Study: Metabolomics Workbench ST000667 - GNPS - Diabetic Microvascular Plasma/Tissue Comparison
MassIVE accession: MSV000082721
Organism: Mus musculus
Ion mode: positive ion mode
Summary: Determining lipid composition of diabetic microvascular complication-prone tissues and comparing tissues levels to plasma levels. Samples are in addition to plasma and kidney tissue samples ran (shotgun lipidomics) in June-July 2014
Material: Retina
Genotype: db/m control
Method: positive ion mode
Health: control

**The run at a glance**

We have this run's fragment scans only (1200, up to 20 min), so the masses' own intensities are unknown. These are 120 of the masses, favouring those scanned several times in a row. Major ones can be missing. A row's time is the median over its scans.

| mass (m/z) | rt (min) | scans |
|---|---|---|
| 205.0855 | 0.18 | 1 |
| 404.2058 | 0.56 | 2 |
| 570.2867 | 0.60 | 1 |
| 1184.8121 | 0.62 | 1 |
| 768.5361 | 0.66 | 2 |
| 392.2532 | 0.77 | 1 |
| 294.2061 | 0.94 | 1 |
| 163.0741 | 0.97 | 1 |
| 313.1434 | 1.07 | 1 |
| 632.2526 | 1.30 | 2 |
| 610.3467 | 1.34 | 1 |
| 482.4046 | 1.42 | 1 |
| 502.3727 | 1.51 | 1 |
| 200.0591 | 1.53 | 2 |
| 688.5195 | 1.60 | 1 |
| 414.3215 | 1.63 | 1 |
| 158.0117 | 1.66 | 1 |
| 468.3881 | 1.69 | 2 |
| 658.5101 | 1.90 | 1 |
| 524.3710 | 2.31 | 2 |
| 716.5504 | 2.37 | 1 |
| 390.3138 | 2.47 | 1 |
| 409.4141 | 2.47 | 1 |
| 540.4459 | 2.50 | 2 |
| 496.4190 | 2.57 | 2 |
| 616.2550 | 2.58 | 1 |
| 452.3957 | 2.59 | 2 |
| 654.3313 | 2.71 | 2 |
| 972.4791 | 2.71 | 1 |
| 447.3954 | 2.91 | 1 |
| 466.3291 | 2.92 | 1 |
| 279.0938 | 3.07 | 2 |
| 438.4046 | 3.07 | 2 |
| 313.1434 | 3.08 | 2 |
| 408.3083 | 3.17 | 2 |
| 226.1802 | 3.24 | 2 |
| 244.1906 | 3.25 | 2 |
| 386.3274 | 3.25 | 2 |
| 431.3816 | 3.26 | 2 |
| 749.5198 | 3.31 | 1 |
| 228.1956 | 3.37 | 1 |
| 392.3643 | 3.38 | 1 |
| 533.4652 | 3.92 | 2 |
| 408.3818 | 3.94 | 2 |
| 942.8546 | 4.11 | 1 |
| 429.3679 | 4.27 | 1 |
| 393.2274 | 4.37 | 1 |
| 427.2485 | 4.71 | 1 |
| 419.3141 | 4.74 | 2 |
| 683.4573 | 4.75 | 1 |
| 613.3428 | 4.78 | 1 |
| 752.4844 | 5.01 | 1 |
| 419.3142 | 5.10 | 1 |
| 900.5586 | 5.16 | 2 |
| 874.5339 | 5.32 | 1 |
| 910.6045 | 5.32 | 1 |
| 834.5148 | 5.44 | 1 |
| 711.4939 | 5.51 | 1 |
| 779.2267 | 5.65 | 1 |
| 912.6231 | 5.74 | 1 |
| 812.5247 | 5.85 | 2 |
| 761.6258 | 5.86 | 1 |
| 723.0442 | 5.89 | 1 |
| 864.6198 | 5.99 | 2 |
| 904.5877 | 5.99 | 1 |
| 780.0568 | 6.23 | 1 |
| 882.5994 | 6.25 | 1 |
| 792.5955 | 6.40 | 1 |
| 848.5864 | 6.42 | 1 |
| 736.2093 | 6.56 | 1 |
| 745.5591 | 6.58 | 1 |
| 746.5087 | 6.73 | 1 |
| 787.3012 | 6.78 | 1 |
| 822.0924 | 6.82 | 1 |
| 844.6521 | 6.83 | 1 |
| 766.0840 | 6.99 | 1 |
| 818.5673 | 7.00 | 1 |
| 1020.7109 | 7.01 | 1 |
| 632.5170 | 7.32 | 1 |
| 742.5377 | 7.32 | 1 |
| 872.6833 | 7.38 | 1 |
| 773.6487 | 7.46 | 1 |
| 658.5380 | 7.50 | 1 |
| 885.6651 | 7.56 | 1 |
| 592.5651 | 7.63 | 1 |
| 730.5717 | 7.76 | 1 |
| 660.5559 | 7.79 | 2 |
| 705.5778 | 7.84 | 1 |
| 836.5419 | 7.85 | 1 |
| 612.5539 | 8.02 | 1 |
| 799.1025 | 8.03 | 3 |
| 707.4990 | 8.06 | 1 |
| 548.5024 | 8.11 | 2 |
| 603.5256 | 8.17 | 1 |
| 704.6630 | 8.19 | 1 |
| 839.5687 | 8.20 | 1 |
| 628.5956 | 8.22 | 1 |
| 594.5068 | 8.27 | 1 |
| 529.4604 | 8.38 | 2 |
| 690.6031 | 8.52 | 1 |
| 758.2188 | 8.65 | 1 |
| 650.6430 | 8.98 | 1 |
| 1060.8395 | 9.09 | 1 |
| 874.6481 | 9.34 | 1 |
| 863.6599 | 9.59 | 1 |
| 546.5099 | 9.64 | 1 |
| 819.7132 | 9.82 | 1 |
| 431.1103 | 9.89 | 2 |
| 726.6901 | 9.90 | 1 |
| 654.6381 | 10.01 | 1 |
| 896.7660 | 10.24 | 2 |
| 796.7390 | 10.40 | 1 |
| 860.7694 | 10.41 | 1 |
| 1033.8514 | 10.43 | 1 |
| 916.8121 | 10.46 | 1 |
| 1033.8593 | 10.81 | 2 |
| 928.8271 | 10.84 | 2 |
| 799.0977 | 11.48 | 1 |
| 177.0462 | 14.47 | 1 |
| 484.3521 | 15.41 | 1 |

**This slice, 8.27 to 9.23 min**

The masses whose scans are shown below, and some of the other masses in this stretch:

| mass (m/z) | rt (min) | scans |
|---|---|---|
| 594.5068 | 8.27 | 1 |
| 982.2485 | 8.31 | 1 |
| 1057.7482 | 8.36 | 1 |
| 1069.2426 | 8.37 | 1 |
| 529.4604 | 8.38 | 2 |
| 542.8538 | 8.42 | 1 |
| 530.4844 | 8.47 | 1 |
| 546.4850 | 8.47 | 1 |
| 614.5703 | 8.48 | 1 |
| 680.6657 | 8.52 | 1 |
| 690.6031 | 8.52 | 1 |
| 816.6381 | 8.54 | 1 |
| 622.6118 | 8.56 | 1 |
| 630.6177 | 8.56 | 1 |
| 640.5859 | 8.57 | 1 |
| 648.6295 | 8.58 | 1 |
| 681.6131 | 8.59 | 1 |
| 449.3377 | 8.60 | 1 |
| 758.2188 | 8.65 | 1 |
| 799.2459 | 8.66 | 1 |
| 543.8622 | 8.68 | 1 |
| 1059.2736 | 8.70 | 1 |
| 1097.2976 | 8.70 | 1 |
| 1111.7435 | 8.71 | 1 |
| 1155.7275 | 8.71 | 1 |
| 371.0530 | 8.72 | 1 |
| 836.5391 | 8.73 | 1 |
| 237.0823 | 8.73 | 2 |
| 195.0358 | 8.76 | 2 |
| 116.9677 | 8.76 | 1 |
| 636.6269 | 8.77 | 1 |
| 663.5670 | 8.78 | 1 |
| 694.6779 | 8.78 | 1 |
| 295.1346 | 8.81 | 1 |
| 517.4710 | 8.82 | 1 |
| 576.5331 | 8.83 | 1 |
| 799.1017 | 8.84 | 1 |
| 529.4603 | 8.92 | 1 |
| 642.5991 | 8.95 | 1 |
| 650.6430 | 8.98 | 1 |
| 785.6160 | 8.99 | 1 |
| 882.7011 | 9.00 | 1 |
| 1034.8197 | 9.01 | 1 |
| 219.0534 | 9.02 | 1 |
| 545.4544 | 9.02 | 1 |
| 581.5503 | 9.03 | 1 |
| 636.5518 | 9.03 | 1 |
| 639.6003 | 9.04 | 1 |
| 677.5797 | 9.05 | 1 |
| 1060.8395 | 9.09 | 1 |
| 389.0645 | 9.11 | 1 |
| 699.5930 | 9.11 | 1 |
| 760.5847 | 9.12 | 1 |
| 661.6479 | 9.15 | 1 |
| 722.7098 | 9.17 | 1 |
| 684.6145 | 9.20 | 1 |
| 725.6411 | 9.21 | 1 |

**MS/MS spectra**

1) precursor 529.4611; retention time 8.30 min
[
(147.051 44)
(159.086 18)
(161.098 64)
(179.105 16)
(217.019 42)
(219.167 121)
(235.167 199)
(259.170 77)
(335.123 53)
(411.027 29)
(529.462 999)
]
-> Composition C35H61O3+; not identified further. This scan alone may not settle the call.

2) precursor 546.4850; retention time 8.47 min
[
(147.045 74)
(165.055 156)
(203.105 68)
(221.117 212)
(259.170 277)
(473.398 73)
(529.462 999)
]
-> Composition C35H64NO3+; not identified further. Estimated probability 1.00.
Fragment ions: m/z 529.462 C35H61O3+ (NH3 lost); m/z 473.398 C31H53O3+ (C4H11N lost); m/z 259.170 C17H23O2+; m/z 221.117 C13H17O3+; m/z 165.055 C9H9O3+; m/z 147.045 C9H7O2+

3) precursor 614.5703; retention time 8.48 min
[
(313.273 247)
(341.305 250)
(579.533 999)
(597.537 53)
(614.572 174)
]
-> The fragments point to diacylglycerol: DG 16:0_18:0, C37H72O5, [M+NH4]+.
Fragment ions: m/z 614.572 precursor; m/z 579.533 C37H71O4+ (H2O + NH3 lost); m/z 341.305 C21H41O3+; m/z 313.273 C19H37O3+

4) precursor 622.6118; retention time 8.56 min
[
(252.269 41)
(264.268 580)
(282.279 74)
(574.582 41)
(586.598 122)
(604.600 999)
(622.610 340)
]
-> Fragments are those of a ceramide. Mass fits Cer 18:1;O2/22:0, C40H79NO3, as [M+H]+.
Fragment ions: m/z 622.610 precursor; m/z 604.600 C40H78NO2+ (H2O lost); m/z 282.279 C18H36NO+; m/z 264.268 C18H34N+; m/z 252.269 C17H34N+

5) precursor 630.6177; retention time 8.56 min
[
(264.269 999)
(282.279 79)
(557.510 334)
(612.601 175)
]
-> Composition C42H80NO2+; not identified further. Estimated probability 0.98.
Fragment ions: m/z 282.279 C18H36NO+; m/z 264.269 C18H34N+

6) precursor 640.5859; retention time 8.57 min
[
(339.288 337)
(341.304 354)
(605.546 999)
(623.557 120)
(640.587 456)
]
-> diacylglycerol; DG 18:0_18:1; C39H74O5; [M+NH4]+.
Fragment ions: m/z 640.587 precursor; m/z 341.304 C21H41O3+; m/z 339.288 C21H39O3+

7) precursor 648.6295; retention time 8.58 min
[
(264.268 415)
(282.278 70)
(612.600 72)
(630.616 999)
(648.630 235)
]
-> ceramide; Cer 18:1;O2/24:1; C42H81NO3; [M+H]+.
Fragment ions: m/z 648.630 precursor; m/z 630.616 C42H80NO2+ (H2O lost); m/z 264.268 C18H34N+

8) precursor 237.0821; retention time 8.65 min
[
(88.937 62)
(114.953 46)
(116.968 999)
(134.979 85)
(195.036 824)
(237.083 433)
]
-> Likely inorganic or metal-containing ion. Estimated probability 0.93.

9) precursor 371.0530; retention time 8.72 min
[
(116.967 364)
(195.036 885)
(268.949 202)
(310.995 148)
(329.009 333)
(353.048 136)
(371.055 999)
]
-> Likely metal adduct ion. Estimated probability 0.78.

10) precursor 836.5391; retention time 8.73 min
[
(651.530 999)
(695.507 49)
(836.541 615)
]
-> Composition C46H79NO10P+; not identified further. Estimated probability 0.99. Likely class: Glycerophospholipids.

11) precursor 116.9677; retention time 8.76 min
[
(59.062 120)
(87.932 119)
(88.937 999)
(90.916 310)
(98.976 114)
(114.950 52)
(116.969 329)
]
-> Likely inorganic or metal-containing ion. Estimated probability 0.80.

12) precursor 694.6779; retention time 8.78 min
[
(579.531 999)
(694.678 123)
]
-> Likely inorganic or metal-containing ion. Estimated probability 0.80.

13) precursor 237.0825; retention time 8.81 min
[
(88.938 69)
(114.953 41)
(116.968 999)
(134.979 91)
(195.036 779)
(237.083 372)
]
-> Likely inorganic or metal-containing ion. Estimated probability 0.93.

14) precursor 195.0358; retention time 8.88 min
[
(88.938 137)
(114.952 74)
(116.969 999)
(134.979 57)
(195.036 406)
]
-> Likely inorganic or metal-containing ion. Estimated probability 0.80.

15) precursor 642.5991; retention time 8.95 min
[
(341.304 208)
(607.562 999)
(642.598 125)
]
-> [M+NH4]+ of DG 18:0_18:0, C39H76O5 (rule-based lipid annotation).
Fragment ions: m/z 642.598 precursor; m/z 341.304 C21H41O3+

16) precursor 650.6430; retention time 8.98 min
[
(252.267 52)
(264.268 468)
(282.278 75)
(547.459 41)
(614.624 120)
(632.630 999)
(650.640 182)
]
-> Cer 18:1;O2/24:0, C42H83NO3, [M+H]+; ceramide by its class-specific fragments. Double-bond positions are not determined.
Fragment ions: m/z 650.640 precursor; m/z 614.624 C42H80NO+ (2 H2O lost); m/z 282.278 C18H36NO+; m/z 264.268 C18H34N+

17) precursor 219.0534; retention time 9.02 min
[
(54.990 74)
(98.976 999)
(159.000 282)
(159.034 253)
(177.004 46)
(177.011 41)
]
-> Likely metal adduct ion. Estimated probability 0.60.

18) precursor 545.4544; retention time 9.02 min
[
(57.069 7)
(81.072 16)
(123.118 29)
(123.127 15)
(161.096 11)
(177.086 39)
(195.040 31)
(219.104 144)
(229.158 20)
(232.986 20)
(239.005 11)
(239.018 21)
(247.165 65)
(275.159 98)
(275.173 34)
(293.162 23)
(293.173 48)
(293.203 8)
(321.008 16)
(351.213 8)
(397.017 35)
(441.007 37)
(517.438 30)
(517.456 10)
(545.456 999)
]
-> Ion formula probably C35H61O4+. This scan alone may not settle the call.

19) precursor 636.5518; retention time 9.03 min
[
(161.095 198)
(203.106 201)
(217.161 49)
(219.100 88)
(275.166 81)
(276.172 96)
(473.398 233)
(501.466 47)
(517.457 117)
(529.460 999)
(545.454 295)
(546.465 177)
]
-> Ion formula probably C39H74NO5+. Some main peaks are unassigned, so the spectrum may be mixed.

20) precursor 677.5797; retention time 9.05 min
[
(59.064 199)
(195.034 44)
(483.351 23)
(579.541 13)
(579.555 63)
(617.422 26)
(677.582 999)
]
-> Ion formula probably C41H77N2O5+. This ion alone may not settle the call.

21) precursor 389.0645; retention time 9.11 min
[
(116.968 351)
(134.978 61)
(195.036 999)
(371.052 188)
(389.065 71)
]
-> The ion at 195.036 would be the monomer if this is a proton-bound dimer. No formula scored well. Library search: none.

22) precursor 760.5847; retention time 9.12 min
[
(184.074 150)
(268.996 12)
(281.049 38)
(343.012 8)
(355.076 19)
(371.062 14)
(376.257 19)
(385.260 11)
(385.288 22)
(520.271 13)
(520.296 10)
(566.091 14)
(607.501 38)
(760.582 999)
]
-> [M+H]+ of PC 34:1, C42H82NO8P (rule-based lipid annotation). Sum composition; the individual chains are not resolved.
Fragment ions: m/z 760.582 precursor; m/z 184.074 C5H15NO4P+

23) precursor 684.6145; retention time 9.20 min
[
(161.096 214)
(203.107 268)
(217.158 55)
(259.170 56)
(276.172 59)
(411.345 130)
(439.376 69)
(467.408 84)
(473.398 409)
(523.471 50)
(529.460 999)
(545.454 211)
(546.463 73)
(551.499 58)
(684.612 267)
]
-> Composition C41H82NO6+; not identified further. Some main peaks are unassigned, so the spectrum may be mixed.

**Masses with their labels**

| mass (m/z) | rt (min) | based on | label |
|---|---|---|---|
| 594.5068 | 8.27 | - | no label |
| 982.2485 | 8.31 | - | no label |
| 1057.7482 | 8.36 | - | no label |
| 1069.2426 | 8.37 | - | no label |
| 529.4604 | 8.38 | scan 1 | probably C35H61O3+ |
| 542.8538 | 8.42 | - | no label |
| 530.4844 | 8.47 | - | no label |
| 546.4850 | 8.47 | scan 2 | C35H64NO3+ |
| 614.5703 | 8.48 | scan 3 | DG 16:0_18:0, C37H72O5 [M+NH4]+ |
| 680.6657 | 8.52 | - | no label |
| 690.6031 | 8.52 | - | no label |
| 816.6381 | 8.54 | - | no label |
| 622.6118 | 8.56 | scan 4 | Cer 18:1;O2/22:0, C40H79NO3 [M+H]+ |
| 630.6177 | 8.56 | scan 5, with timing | probably [M+H-H2O]+ of the molecule that gives 648.6295 (Cer 18:1;O2/24:1) |
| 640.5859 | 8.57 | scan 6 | DG 18:0_18:1, C39H74O5 [M+NH4]+ |
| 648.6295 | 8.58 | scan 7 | Cer 18:1;O2/24:1, C42H81NO3 [M+H]+ |
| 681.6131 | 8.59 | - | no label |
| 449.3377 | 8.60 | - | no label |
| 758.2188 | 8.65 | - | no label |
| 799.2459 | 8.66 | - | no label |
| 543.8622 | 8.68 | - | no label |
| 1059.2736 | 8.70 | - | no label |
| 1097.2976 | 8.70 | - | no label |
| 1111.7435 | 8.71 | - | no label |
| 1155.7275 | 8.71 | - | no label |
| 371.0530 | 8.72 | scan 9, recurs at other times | probably a metal adduct ion (perhaps background, or a peak's tail) |
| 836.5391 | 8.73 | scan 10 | C46H79NO10P+ |
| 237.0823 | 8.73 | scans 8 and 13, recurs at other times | probably an inorganic or metal-containing ion (perhaps background, or a peak's tail) |
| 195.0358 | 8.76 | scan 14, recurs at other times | probably an inorganic or metal-containing ion (perhaps background, or a peak's tail) |
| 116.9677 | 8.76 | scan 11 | probably an inorganic or metal-containing ion |
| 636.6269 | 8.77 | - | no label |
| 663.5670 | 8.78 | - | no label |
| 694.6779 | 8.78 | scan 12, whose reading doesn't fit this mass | no label |
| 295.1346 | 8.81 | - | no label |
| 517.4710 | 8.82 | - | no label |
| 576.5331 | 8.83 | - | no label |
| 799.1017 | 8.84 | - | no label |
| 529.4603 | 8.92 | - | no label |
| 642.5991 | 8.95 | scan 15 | DG 18:0_18:0, C39H76O5 [M+NH4]+ |
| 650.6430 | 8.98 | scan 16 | Cer 18:1;O2/24:0, C42H83NO3 [M+H]+ |
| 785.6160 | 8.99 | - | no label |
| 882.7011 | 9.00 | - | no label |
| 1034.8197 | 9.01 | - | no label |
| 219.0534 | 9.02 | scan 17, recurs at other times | probably a metal adduct ion (perhaps background, or a peak's tail) |
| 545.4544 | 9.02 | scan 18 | tentatively C35H61O4+ |
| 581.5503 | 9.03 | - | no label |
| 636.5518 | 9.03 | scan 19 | tentatively C39H74NO5+ (the spectrum may be mixed) |
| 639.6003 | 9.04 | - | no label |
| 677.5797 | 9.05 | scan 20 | tentatively C41H77N2O5+ |
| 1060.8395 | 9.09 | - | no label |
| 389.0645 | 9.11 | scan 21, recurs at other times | no label (perhaps background, or a peak's tail) |
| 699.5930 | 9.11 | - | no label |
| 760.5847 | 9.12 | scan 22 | PC 34:1, C42H82NO8P [M+H]+ |
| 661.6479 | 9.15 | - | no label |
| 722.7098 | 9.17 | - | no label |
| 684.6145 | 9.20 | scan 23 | probably C41H82NO6+ (the spectrum may be mixed) |
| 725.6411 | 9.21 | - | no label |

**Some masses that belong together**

- At 8.58 min, 2 masses probably come from one molecule, Cer 18:1;O2/24:1 (C42H81NO3): 648.6295 [M+H]+ and 630.6177 [M+H-H2O]+.